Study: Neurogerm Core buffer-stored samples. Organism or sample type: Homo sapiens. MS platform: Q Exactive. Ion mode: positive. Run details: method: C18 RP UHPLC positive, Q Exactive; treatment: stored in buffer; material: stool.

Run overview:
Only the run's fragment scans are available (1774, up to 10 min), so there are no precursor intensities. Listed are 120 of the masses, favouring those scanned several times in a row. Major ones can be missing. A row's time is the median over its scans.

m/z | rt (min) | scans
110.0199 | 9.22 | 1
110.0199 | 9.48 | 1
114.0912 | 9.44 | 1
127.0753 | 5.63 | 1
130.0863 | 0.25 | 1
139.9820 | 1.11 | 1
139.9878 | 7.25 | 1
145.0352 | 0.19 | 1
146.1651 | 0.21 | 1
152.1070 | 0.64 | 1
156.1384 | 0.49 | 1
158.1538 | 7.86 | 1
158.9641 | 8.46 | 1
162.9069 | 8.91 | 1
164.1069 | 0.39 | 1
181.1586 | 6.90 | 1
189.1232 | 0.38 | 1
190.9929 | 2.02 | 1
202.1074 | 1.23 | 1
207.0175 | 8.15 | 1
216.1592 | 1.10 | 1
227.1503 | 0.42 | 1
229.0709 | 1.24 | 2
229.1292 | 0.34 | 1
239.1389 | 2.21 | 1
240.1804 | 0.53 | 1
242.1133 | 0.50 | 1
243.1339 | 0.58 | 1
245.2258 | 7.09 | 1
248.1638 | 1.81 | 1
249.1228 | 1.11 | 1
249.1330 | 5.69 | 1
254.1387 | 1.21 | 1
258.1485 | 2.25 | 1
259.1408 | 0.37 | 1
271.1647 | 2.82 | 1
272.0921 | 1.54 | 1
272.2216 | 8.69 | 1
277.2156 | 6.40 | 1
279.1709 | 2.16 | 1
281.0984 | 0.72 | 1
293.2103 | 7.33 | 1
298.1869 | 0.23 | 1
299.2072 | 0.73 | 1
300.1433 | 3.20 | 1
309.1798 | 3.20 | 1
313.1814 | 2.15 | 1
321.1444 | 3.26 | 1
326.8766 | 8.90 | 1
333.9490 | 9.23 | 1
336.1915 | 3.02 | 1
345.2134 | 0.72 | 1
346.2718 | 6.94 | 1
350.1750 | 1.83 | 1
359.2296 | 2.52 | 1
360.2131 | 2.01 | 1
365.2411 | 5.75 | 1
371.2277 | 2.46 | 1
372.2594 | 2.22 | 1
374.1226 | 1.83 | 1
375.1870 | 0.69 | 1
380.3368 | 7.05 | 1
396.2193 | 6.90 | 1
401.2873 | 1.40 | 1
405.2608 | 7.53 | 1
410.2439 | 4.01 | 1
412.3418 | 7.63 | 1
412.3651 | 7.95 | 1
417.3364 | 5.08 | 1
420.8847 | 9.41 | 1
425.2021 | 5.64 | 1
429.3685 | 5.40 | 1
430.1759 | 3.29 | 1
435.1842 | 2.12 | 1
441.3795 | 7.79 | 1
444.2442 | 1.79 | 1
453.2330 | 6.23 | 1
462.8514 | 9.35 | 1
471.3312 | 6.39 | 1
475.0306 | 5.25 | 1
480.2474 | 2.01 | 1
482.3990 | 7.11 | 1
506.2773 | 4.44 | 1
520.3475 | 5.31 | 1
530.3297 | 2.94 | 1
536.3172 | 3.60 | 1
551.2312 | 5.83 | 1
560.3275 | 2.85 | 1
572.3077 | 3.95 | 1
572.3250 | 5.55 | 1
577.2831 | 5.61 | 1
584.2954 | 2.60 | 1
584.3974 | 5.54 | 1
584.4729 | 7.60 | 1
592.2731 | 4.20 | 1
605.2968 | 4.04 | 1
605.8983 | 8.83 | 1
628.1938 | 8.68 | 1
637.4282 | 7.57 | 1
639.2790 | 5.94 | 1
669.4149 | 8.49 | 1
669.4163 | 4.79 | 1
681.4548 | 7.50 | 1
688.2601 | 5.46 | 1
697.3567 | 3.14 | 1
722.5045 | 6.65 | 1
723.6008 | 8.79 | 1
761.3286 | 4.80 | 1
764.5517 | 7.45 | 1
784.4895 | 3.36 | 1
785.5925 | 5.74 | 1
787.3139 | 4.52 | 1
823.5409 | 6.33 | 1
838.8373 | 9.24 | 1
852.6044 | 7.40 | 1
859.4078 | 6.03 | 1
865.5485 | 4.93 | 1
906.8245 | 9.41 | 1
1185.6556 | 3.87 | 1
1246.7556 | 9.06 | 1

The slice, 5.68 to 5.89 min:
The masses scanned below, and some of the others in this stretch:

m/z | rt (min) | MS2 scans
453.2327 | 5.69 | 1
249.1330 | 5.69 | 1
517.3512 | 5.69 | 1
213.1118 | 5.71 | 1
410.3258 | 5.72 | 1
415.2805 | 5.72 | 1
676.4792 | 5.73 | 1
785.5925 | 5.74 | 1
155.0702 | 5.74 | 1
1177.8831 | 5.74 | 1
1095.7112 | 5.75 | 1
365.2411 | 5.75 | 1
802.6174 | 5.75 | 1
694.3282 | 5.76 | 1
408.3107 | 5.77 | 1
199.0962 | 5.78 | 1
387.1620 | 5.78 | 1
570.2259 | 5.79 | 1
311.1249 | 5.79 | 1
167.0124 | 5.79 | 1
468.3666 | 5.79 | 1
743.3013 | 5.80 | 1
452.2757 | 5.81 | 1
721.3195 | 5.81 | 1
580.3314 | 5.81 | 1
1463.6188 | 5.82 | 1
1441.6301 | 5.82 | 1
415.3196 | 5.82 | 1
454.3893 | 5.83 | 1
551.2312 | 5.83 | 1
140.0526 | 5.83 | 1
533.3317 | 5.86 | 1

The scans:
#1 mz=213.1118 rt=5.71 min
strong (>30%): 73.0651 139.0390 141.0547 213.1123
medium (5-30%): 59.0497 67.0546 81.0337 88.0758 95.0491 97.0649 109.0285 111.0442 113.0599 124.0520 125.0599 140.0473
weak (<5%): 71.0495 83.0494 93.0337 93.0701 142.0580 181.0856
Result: C11H17O4+; most likely C11H16O4 as [M+H]+. No structure assigned.
Peak assignments:
- 213.1123 = precursor
- 141.0547 = C7H9O3+ loss of C4H8O
- 139.0390 = C7H7O3+ loss of C4H10O
- 125.0599 = C7H9O2+ loss of C4H8O2
- 124.0520 = C7H8O2+•
- 113.0599 = C6H9O2+ loss of C5H8O2
- 111.0442 = C6H7O2+ loss of C5H10O2
- 109.0285 = C6H5O2+ loss of C5H12O2
- 97.0649 = C6H9O+ loss of C5H8O3
- 95.0491 = C6H7O+ loss of C5H10O3
- 93.0701 = C7H9+ loss of C4H8O4
- 81.0337 = C5H5O+ loss of C6H12O3
- 73.0651 = C4H9O+ loss of C7H8O3
- 67.0546 = C5H7+ loss of C6H10O4
- 59.0497 = C3H7O+ loss of C8H10O3

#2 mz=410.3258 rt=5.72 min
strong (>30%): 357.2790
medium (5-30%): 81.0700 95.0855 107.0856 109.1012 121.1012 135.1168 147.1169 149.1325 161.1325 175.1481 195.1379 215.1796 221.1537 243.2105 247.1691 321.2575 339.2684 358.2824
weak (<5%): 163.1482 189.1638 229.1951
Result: [M+NH4]+ of C24H40O4: ChenoDeoxyCholic acid, CC(CCC(=O)O)C1CCC2C3C(O)CC4CC(O)CCC4(C)C3CCC12C, or an isomer much like it. Class: Steroids and steroid derivatives.
Peak assignments:
- 357.2790 = C24H37O2+ loss of 2 H2O + NH3
- 339.2684 = C24H35O+
- 321.2575 = C24H33+
- 221.1537 = C14H21O2+ loss of C10H23NO2
- 215.1796 = C16H23+
- 195.1379 = C12H19O2+
- 189.1638 = C14H21+
- 175.1481 = C13H19+
- 163.1482 = C12H19+
- 161.1325 = C12H17+
- 149.1325 = C11H17+
- 147.1169 = C11H15+
- 135.1168 = C10H15+
- 121.1012 = C9H13+
- 109.1012 = C8H13+
- 107.0856 = C8H11+
- 95.0855 = C7H11+
- 81.0700 = C6H9+

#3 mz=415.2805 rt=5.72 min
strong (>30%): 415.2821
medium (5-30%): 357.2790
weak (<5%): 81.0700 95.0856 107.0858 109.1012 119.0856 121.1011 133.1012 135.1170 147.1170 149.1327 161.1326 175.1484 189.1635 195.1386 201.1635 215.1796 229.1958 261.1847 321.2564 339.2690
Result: Comes out with scan 2, and together they fit one molecule, C24H40O4, as [M+NH4]+ there and [M+Na]+ here. [M+Na]+ of C24H40O4; probably ChenoDeoxyCholic acid, CC(CCC(=O)O)C1CCC2C3C(O)CC4CC(O)CCC4(C)C3CCC12C or a near isomer. Class: Steroids and steroid derivatives.
Peak assignments:
- 415.2821 = precursor
- 357.2790 = C24H37O2+
- 339.2690 = C24H35O+
- 261.1847 = C17H25O2+ loss of C7H15NaO2
- 229.1958 = C17H25+ loss of C7H15NaO4
- 215.1796 = C16H23+
- 201.1635 = C15H21+
- 195.1386 = C12H19O2+
- 189.1635 = C14H21+
- 175.1484 = C13H19+
- 161.1326 = C12H17+
- 149.1327 = C11H17+
- 147.1170 = C11H15+
- 135.1170 = C10H15+
- 133.1012 = C10H13+
- 121.1011 = C9H13+
- 119.0856 = C9H11+
- 109.1012 = C8H13+
- 107.0858 = C8H11+
- 95.0856 = C7H11+
- 81.0700 = C6H9+

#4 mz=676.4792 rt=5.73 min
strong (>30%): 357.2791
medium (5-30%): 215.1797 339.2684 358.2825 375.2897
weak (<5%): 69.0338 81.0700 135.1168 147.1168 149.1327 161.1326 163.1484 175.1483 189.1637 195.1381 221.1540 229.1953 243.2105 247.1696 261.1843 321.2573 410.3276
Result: Tentative formulas, best first: C39H66NO8+ 0.60. Under C39H66NO8+: peaks explained: 375.2897 C24H39O3+, 357.2791 C24H37O2+, 339.2684 C24H35O+, 321.2573 C24H33+, 215.1797 C16H23+, 195.1381 C12H19O2+, 135.1168 C10H15+.

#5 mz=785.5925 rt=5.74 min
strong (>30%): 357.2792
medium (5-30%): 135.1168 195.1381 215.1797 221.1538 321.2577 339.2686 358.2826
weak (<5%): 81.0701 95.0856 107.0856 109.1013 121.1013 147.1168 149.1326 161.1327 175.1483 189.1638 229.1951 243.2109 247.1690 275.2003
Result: Elutes with scan 2, and the two masses fit one molecule, C24H40O4, as [M+NH4]+ there and [2M+H]+ here. The ion is then C48H81O8+.
Peak assignments:
- 357.2792 = C24H37O2+
- 339.2686 = C24H35O+
- 321.2577 = C24H33+
- 247.1690 = C16H23O2+
- 243.2109 = C18H27+
- 221.1538 = C14H21O2+
- 215.1797 = C16H23+
- 195.1381 = C12H19O2+
- 175.1483 = C13H19+
- 161.1327 = C12H17+
- 149.1326 = C11H17+
- 135.1168 = C10H15+
- 81.0701 = C6H9+

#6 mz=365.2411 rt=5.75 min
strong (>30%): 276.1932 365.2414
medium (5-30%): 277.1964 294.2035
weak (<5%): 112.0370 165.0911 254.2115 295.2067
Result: C18H34N2NaO4+; most likely C18H34N2O4 as [M+Na]+. No structure assigned. Class: Carboxylic acids and derivatives.
Peak assignments:
- 365.2414 = precursor
- 294.2035 = C15H29NNaO3+ loss of C3H5NO
- 276.1932 = C15H27NNaO2+ loss of C3H7NO2
- 112.0370 = C3H7NNaO2+
Structure candidates for C18H34N2O4 [M+Na]+, most likely first:
- CCCCCCCCCCCC(=O)N(C)CC(=O)NC(C)C(=O)O (in silico), p=0.16
- other, p=0.84

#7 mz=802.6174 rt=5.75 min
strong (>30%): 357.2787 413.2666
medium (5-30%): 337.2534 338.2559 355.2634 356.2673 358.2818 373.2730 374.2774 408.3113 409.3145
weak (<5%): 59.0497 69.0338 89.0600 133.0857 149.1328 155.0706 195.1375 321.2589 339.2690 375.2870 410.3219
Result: Elutes with scan 2, and the two masses fit one molecule, C24H40O4, as [M+NH4]+ there and [2M+NH4]+ here. So this ion is probably C48H84NO8+.

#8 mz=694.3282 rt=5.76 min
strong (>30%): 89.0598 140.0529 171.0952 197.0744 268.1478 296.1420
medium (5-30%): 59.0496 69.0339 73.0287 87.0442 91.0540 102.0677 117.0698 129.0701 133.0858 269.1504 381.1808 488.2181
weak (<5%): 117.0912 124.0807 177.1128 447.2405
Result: Low-mass fragments fit 133.0858 C6H13O3+, 129.0701 C10H9+, 117.0698 C9H9+, 91.0540 C7H7+, 89.0598 C4H9O2+, 87.0442 C4H7O2+, 73.0287 C3H5O2+, 69.0339 C4H5O+, 59.0496 C3H7O+. Commonly read as 133.0858 (polyethylene glycol unit), 89.0598 (polyethylene glycol unit), though other structures fit.

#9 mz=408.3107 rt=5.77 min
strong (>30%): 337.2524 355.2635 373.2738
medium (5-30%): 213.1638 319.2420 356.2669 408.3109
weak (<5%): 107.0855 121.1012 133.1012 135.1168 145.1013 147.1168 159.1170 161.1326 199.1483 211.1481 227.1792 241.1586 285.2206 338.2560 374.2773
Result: Tentatively 7alpha-hydroxy-3-oxo-5beta-cholan-24-oate, CC(CCC(=O)O)C1CCC2C3C(O)CC4CC(=O)CCC4(C)C3CCC12C or a related isomer (C24H38O4, [M+NH4]+). Class: Steroids and steroid derivatives.
Peak assignments:
- 408.3109 = precursor
- 373.2738 = C24H37O3+ loss of H2O + NH3
- 355.2635 = C24H35O2+ loss of 2 H2O + NH3
- 337.2524 = C24H33O+
- 319.2420 = C24H31+
- 213.1638 = C16H21+
- 159.1170 = C12H15+

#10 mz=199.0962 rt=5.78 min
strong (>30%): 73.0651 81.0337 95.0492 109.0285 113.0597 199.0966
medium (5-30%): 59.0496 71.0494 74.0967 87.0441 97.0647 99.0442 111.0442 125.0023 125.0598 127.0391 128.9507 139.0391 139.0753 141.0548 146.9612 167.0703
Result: Tentative composition C10H15O4+.
Peak assignments:
- 199.0966 = precursor
- 167.0703 = C9H11O3+ loss of CH4O
- 141.0548 = C7H9O3+ loss of C3H6O
- 139.0753 = C8H11O2+ loss of C2H4O2
- 139.0391 = C7H7O3+ loss of C3H8O
- 127.0391 = C6H7O3+ loss of C4H8O
- 125.0598 = C7H9O2+ loss of C3H6O2
- 113.0597 = C6H9O2+ loss of C4H6O2
- 111.0442 = C6H7O2+ loss of C4H8O2
- 109.0285 = C6H5O2+ loss of C4H10O2
- 99.0442 = C5H7O2+ loss of C5H8O2
- 97.0647 = C6H9O+ loss of C4H6O3
- 95.0492 = C6H7O+ loss of C4H8O3
- 87.0441 = C4H7O2+ loss of C6H8O2
- 81.0337 = C5H5O+ loss of C5H10O3
- 73.0651 = C4H9O+ loss of C6H6O3
- 71.0494 = C4H7O+ loss of C6H8O3
- 59.0496 = C3H7O+ loss of C7H8O3

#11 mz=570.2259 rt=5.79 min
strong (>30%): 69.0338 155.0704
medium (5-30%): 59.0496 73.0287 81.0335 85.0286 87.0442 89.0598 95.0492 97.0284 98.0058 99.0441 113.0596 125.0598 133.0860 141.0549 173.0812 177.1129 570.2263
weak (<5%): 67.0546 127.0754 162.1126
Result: Tentative formulas, best first: C29H36N3O7S+ 0.12. Low-mass fragments fit 155.0704 C8H11O3+, 141.0549 C7H9O3+, 133.0860 C6H13O3+, 125.0598 C7H9O2+, 113.0596 C6H9O2+, 99.0441 C5H7O2+, 97.0284 C5H5O2+, 95.0492 C6H7O+, 89.0598 C4H9O2+, 87.0442 C4H7O2+, 85.0286 C4H5O2+, 81.0335 C5H5O+, 73.0287 C3H5O2+, 69.0338 C4H5O+, 59.0496 C3H7O+. Commonly read as 89.0598 (polyethylene glycol unit), though other structures fit.

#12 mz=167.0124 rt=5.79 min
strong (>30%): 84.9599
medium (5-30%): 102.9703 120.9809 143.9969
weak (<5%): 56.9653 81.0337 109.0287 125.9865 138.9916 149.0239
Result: Reads as inorganic or metal-containing ion.

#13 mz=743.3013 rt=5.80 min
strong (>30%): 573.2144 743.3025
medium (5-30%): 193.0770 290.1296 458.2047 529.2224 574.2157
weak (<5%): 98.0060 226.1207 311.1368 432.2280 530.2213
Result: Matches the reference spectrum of Ritonavir. Formula C37H48N6O5S2, ion [M+Na]+, structure CC(C)c1nc(CN(C)C(=O)NC(C(=O)NC(Cc2ccccc2)CC(O)C(Cc2ccccc2)NC(=O)OCc2cncs2)C(C)C)cs1. A positional isomer or stereoisomer could give the same spectrum. Class: Organic acids and derivatives / Carboxylic acids and derivatives.

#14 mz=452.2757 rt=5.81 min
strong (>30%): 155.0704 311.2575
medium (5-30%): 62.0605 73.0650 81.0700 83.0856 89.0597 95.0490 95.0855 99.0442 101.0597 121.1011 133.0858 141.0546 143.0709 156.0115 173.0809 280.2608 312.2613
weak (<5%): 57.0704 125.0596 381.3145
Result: [M+H]+ of LPE 16:1, C21H42NO7P (rule-based lipid annotation). Double-bond position and branching are not determined.
Peak assignments:
- 311.2575 = C19H35O3+ loss of C2H8NO4P
- 173.0809 = C8H13O4+
- 155.0704 = C8H11O3+
- 143.0709 = C7H11O3+
- 141.0546 = C7H9O3+
- 133.0858 = C6H13O3+
- 125.0596 = C7H9O2+
- 121.1011 = C9H13+
- 101.0597 = C5H9O2+
- 99.0442 = C5H7O2+
- 95.0855 = C7H11+
- 95.0490 = C6H7O+
- 89.0597 = C4H9O2+
- 83.0856 = C6H11+
- 81.0700 = C6H9+
- 73.0650 = C4H9O+
- 62.0605 = C2H8NO+
- 57.0704 = C4H9+

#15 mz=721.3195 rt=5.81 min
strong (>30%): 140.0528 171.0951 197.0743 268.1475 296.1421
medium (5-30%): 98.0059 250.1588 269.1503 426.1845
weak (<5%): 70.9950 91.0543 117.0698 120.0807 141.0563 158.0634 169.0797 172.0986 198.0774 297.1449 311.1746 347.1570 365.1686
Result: Appears at about the same time as scan 13, and together they fit one molecule, C37H48N6O5S2, as [M+Na]+ there and [M+H]+ here. C37H48N6O5S2, seen as [M+H]+. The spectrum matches Ritonavir, CC(C)c1nc(CN(C)C(=O)NC(C(=O)NC(Cc2ccccc2)CC(O)C(Cc2ccccc2)NC(=O)OCc2cncs2)C(C)C)cs1 (MSI level 2). Belongs to Organic acids and derivatives / Carboxylic acids and derivatives.
Peak assignments:
- 268.1475 = C13H22N3OS+
- 197.0743 = C9H13N2OS+
- 171.0951 = C8H15N2S+
- 169.0797 = C8H13N2S+
- 158.0634 = C7H12NOS+
- 140.0528 = C7H10NS+
- 120.0807 = C8H10N+
- 117.0698 = C9H9+
- 98.0059 = C4H4NS+
- 91.0543 = C7H7+ benzyl/tropylium
- 70.9950 = C3H3S+

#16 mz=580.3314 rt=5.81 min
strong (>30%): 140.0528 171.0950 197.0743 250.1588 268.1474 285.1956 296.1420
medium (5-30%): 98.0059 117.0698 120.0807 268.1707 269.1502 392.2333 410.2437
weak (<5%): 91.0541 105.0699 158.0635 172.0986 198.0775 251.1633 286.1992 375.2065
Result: Tentatively CC(C)c1nc(CN(C)C(=O)NC(C(=O)NC(Cc2ccccc2)CC(O)C(N)Cc2ccccc2)C(C)C)cs1 or a related isomer (C32H45N5O3S, [M+H]+). Class: Carboxylic acids and derivatives.
Peak assignments:
- 410.2437 = C24H32N3O3+ loss of C8H14N2S
- 392.2333 = C24H30N3O2+ loss of C8H16N2OS
- 296.1420 = C14H22N3O2S+
- 285.1956 = C18H25N2O+
- 268.1707 = C18H22NO+
- 268.1474 = C13H22N3OS+
- 197.0743 = C9H13N2OS+
- 171.0950 = C8H15N2S+
- 140.0528 = C7H10NS+
- 120.0807 = C8H10N+
- 117.0698 = C9H9+
- 105.0699 = C8H9+
- 98.0059 = C4H4NS+
- 91.0541 = C7H7+
Structure candidates for C32H45N5O3S [M+H]+, most likely first:
- CC(C)c1nc(CN(C)C(=O)NC(C(=O)NC(Cc2ccccc2)CC(O)C(N)Cc2ccccc2)C(C)C)cs1, p=0.39
- CC(C)c1nc(CN(C)C(=O)NC(C(=O)NC(Cc2ccccc2)C(O)CC(N)Cc2ccccc2)C(C)C)cs1, p=0.16
- other, p=0.45

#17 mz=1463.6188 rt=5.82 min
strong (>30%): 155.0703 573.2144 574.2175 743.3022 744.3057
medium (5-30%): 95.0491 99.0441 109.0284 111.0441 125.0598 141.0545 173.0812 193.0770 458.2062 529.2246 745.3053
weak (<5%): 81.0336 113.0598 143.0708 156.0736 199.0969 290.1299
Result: Appears at about the same time as scan 13, and together they fit one molecule, C37H48N6O5S2, as [M+Na]+ there and [2M+Na]+ here. From this scan alone: Low-mass fragments fit 155.0703 C8H11O3+, 141.0545 C7H9O3+, 125.0598 C7H9O2+, 111.0441 C6H7O2+, 109.0284 C6H5O2+, 99.0441 C5H7O2+, 95.0491 C6H7O+.

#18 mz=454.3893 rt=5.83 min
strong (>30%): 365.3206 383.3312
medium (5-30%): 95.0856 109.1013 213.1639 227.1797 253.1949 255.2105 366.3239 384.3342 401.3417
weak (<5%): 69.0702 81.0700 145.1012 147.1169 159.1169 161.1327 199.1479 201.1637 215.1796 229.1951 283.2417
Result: C27H52NO4+; most likely C27H48O4 as [M+NH4]+. No structure assigned. Class: Steroids and steroid derivatives.
Peak assignments:
- 401.3417 = C27H45O2+ loss of 2 H2O + NH3
- 383.3312 = C27H43O+
- 365.3206 = C27H41+
- 227.1797 = C17H23+
- 215.1796 = C16H23+
- 213.1639 = C16H21+
- 159.1169 = C12H15+
- 147.1169 = C11H15+
- 109.1013 = C8H13+
- 95.0856 = C7H11+
- 81.0700 = C6H9+
Structure candidates for C27H48O4 [M+NH4]+, most likely first:
- Cholestane-3,7,12,25-tetrol, CC(CCCC(C)(C)O)C1CCC2C3C(O)CC4CC(O)CCC4(C)C3CC(O)C12C, p=0.11
- 5beta-cholestane-3alpha,7alpha,12alpha,26-tetrol, CC(CO)CCCC(C)C1CCC2C3C(O)CC4CC(O)CCC4(C)C3CC(O)C12C, p=0.08
- 5beta-cholestane-3alpha,7alpha,12alpha,24-tetrol, CC(C)C(O)CCC(C)C1CCC2C3C(O)CC4CC(O)CCC4(C)C3CC(O)C12C, p=0.05
- 5beta-Cholestane-3alpha,7alpha,12alpha,23-tetrol, CC(C)CC(O)CC(C)C1CCC2C3C(O)CC4CC(O)CCC4(C)C3CC(O)C12C, p=0.03
- other, p=0.73

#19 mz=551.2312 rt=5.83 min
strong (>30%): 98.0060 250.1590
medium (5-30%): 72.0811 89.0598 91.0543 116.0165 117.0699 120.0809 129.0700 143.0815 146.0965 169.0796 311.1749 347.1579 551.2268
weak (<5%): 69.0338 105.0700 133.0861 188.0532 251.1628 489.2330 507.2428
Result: Tentatively CC(C)C1NC(=O)N(C(Cc2ccccc2)CC(O)C(Cc2ccccc2)NC(=O)OCc2cncs2)C1=O or a related isomer (C29H34N4O5S, [M+H]+).
Peak assignments:
- 551.2268 = precursor
- 507.2428 = C28H35N4O3S+ loss of CO2
- 489.2330 = C28H33N4O2S+ loss of CH2O3
- 347.1579 = C22H23N2S+
- 169.0796 = C8H13N2S+
- 146.0965 = C10H12N+
- 143.0815 = C6H11N2O2+
- 129.0700 = C10H9+
- 120.0809 = C8H10N+
- 117.0699 = C9H9+
- 116.0165 = C4H6NOS+
- 98.0060 = C4H4NS+
- 91.0543 = C7H7+
- 72.0811 = C4H10N+
Structure candidates for C29H34N4O5S [M+H]+, most likely first:
- CC(C)C1NC(=O)N(C(Cc2ccccc2)CC(O)C(Cc2ccccc2)NC(=O)OCc2cncs2)C1=O, p=0.43
- CC(C)C1NC(=O)N(C(Cc2ccccc2)CC(O)C(Cc2ccccc2)N(Cc2cncs2)C(=O)O)C1=O, p=0.03
- other, p=0.54

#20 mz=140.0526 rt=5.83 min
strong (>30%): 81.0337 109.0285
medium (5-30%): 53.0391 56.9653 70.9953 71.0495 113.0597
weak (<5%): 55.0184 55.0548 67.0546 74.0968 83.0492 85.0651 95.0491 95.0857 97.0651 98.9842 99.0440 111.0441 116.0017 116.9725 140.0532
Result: Low-mass fragments fit 53.0391 C4H5+.

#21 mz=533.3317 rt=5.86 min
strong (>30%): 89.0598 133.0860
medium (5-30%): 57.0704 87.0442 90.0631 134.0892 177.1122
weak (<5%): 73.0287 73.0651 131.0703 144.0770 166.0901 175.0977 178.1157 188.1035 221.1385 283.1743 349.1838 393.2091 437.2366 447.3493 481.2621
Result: Tentative composition C27H49O10+. The call may need more than this one scan.
Peak assignments:
- 177.1122 = C8H17O4+
- 133.0860 = C6H13O3+
- 131.0703 = C6H11O3+
- 89.0598 = C4H9O2+
- 87.0442 = C4H7O2+
- 57.0704 = C4H9+

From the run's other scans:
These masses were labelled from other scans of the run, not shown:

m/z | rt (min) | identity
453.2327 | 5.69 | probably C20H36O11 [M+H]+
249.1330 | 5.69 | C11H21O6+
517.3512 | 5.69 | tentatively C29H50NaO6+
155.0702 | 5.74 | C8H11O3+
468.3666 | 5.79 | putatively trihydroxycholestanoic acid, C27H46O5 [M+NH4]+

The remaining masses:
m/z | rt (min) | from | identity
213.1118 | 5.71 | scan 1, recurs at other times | probably C11H16O4 [M+H]+ (perhaps background, or a peak's tail)
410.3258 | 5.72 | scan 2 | ChenoDeoxyCholic acid or an isomer, C24H40O4 [M+NH4]+
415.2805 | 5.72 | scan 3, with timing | probably [M+Na]+ of the molecule that gives 410.3258 (ChenoDeoxyCholic acid or an isomer)
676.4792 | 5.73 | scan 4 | unknown
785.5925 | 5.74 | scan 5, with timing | probably [2M+H]+ of the molecule that gives 410.3258 (ChenoDeoxyCholic acid or an isomer)
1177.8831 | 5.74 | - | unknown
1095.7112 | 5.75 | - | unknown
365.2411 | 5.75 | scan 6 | probably C18H34N2O4 [M+Na]+
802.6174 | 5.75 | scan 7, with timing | probably [2M+NH4]+ of the molecule that gives 410.3258 (ChenoDeoxyCholic acid or an isomer)
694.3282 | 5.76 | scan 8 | unknown
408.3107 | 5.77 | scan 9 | tentatively 7alpha-hydroxy-3-oxo-5beta-cholan-24-oate or an isomer, C24H38O4 [M+NH4]+
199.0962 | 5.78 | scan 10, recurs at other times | tentatively C10H15O4+ (perhaps background, or a peak's tail)
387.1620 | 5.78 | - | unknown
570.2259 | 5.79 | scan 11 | unknown
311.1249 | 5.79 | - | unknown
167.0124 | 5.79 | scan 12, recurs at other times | probably an inorganic or metal-containing ion (perhaps background, or a peak's tail)
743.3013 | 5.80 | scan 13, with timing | probably [M+Na]+ of the molecule that gives 721.3195 (putatively Ritonavir)
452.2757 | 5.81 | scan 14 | LPE 16:1, C21H42NO7P [M+H]+
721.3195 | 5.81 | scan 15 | putatively Ritonavir, C37H48N6O5S2 [M+H]+
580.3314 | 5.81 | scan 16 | tentatively CC(C)c1nc(CN(C)C(=O)NC(C(=O)NC(Cc2ccccc2)CC(O)C(N)Cc2ccccc2)C(C)C)cs1 or an isomer, C32H45N5O3S [M+H]+
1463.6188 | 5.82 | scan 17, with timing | probably [2M+Na]+ of the molecule that gives 721.3195 (putatively Ritonavir)
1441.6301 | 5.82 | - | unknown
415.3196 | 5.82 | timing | probably [M+H-2H2O]+ of the molecule that gives 468.3666 (putatively trihydroxycholestanoic acid)
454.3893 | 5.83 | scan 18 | probably C27H48O4 [M+NH4]+
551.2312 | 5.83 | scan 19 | tentatively CC(C)C1NC(=O)N(C(Cc2ccccc2)CC(O)C(Cc2ccccc2)NC(=O)OCc2cncs2)C1=O or an isomer, C29H34N4O5S [M+H]+
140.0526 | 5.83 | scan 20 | unknown
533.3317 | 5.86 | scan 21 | tentatively C27H49O10+

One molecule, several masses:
- At 5.72 min, 4 masses probably come from one molecule, ChenoDeoxyCholic acid or an isomer (C24H40O4): 410.3258 [M+NH4]+, 415.2805 [M+Na]+, 785.5925 [2M+H]+ and 802.6174 [2M+NH4]+.
- At 5.79 min, 2 masses probably come from one molecule, putatively trihydroxycholestanoic acid (C27H46O5): 468.3666 [M+NH4]+ and 415.3196 [M+H-2H2O]+.
- At 5.81 min, 3 masses probably come from one molecule, putatively Ritonavir (C37H48N6O5S2): 721.3195 [M+H]+, 743.3013 [M+Na]+ and 1463.6188 [2M+Na]+.